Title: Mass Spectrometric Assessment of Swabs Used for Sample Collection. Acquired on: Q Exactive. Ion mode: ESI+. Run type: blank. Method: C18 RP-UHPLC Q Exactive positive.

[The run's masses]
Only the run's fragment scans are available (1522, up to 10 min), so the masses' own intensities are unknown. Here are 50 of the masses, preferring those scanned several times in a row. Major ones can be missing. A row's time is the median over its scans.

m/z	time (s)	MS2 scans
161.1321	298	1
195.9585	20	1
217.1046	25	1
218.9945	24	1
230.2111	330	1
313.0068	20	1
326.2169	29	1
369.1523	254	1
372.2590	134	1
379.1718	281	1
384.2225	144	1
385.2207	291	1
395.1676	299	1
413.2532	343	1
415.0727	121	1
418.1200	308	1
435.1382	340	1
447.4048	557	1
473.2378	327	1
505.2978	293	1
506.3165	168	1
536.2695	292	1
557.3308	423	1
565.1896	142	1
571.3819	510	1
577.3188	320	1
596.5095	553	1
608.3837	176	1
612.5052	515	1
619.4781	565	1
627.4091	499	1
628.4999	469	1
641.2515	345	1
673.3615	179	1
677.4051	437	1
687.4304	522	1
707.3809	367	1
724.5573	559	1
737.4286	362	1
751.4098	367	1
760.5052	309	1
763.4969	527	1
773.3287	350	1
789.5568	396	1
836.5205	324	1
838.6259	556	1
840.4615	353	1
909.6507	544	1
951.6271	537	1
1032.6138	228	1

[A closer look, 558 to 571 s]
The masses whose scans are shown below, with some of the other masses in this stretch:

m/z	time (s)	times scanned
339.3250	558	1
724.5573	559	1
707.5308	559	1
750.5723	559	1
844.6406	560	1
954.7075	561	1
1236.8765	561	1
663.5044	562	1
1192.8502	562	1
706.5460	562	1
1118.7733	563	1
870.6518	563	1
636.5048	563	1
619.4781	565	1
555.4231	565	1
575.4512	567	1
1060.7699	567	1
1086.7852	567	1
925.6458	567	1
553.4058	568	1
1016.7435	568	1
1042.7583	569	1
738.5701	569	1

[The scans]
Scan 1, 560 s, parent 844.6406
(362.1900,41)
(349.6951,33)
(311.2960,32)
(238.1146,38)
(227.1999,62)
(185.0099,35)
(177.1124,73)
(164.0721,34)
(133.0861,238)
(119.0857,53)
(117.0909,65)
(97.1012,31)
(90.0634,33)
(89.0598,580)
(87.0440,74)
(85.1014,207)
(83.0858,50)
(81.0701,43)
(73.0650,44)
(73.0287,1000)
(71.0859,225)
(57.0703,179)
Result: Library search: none. No formula scored well. By mass alone: 89.0598 C4H9O2+, 85.1014 C6H13+, 73.0287 C3H5O2+, 71.0859 C5H11+, 57.0703 C4H9+. Often a marker: 89.0598 (polyethylene glycol unit); isomers are possible.

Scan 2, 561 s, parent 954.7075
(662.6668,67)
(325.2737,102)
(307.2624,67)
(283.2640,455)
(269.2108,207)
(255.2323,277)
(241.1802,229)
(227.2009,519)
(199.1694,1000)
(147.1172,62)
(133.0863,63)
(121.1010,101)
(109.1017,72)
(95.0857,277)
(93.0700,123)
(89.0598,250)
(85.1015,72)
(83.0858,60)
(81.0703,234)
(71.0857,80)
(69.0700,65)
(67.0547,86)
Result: Ion formula probably C50H100NO15+. Another ion of the same compound would help confirm this. Confidence 0.68.

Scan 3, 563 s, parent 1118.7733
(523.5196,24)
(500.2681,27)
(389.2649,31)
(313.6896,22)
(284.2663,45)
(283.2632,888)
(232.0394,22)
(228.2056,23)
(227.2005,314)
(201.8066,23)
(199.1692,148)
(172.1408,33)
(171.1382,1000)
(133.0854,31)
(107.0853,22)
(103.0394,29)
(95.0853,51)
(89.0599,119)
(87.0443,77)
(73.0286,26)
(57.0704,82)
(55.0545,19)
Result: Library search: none. No formula scored well. By mass alone: 171.1382 C10H19O2+, 95.0853 C7H11+, 89.0599 C4H9O2+, 87.0443 C4H7O2+, 57.0704 C4H9+.

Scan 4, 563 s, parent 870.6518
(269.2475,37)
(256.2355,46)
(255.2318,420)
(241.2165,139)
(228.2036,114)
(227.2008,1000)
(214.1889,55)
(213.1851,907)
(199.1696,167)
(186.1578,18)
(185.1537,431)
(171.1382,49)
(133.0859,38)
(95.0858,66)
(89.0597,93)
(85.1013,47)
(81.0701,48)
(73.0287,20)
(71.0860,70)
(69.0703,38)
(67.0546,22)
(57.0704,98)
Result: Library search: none. No formula scored well. By mass alone: 95.0858 C7H11+, 89.0597 C4H9O2+, 71.0860 C5H11+, 57.0704 C4H9+.

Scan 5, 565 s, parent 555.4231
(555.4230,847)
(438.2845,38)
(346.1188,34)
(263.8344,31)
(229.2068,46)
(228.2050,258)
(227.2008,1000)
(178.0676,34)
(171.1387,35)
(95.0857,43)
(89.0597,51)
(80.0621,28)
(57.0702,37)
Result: Tentatively CCCCCCCCCCCC(=O)OCCOCCOCCOCCOCCOCCCCCCCC or a related isomer (C30H60O7, [M+Na]+). Confidence 0.66.

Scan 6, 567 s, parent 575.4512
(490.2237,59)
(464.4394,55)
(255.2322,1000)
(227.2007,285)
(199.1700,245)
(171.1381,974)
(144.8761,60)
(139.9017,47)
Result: Ion formula probably C32H63O8+. Confidence 0.64.
Candidates for C32H62O8 [M+H]+, with the chance of each:
  16% CCCCCCCCCCCCCC(=O)OCCOCCOCCOCCOCCOC(=O)CCCCCCC (in silico)
  84% not listed

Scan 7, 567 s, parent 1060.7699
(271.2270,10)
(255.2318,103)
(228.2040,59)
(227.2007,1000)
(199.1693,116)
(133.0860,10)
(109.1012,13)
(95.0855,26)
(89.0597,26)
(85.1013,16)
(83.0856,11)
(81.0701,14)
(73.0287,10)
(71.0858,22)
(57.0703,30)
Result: Likely formula C54H106O18 ([M+NH4]+, ion C54H110NO18+). Confidence 0.75.
Candidates for C54H106O18 [M+NH4]+, with the chance of each:
  12% CCCCCCCCCCCC(=O)OCCOCCOCCOCCOCCOCCOCCOCCOCCOCCOCCOCCOCCOCCOCCOC(=O)CCCCCCCCCCC (in silico)
  5% CCCCCCCCCCCCCC(=O)OCCOCCOCCOCCOCCOCCOCCOCCOCCOCCOCCOCCOCCOCCOCCOC(=O)CCCCCCCCC (in silico)
  83% not listed

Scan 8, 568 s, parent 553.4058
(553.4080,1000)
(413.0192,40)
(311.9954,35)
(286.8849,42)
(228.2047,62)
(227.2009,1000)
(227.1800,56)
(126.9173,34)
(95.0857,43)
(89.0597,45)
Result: Likely formula C30H58O7 ([M+Na]+, ion C30H58NaO7+). Another ion of the same compound would help confirm this. Confidence 0.84.

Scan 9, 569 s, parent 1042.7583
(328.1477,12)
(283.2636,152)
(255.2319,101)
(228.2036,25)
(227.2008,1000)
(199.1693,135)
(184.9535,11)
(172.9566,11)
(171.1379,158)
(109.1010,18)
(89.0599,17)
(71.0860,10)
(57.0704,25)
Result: Ion formula probably C54H108NO17+. Another ion of the same compound would help confirm this. Confidence 0.71.

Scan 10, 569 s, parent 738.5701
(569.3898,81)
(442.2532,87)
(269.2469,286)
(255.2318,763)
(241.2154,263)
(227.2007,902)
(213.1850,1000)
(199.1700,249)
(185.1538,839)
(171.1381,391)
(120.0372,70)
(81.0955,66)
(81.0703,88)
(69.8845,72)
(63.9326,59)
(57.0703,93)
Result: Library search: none. Candidate ion formulas, none certain: C39H80NO11+ 0.26. By mass alone: 171.1381 C10H19O2+, 81.0703 C6H9+, 57.0703 C4H9+.

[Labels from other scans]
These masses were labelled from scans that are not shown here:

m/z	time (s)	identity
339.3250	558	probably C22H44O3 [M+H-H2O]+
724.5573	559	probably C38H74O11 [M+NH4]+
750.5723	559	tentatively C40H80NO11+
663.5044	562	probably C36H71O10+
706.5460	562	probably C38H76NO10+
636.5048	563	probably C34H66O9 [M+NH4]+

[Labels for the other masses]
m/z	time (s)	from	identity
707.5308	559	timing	probably [M+H]+ of the molecule that gives 724.5573 (C38H74O11)
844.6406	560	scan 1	unknown
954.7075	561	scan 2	tentatively C50H100NO15+
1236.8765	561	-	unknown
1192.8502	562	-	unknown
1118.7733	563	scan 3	unknown
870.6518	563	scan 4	unknown
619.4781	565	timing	probably [M+H]+ of the molecule that gives 636.5048 (C34H66O9)
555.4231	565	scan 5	tentatively CCCCCCCCCCCC(=O)OCCOCCOCCOCCOCCOCCCCCCCC or an isomer, C30H60O7 [M+Na]+, usually a lab contaminant
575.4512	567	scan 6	tentatively C32H63O8+
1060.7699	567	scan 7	probably C54H106O18 [M+NH4]+
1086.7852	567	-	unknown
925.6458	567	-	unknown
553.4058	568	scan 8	probably C30H58O7 [M+Na]+
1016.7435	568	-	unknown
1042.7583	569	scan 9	tentatively C54H108NO17+
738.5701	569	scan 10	unknown

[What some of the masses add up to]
- At 559 s, 2 masses probably come from one molecule, C38H74O11: 724.5573 [M+NH4]+ and 707.5308 [M+H]+.
- At 563 s, 2 masses probably come from one molecule, C34H66O9: 636.5048 [M+NH4]+ and 619.4781 [M+H]+.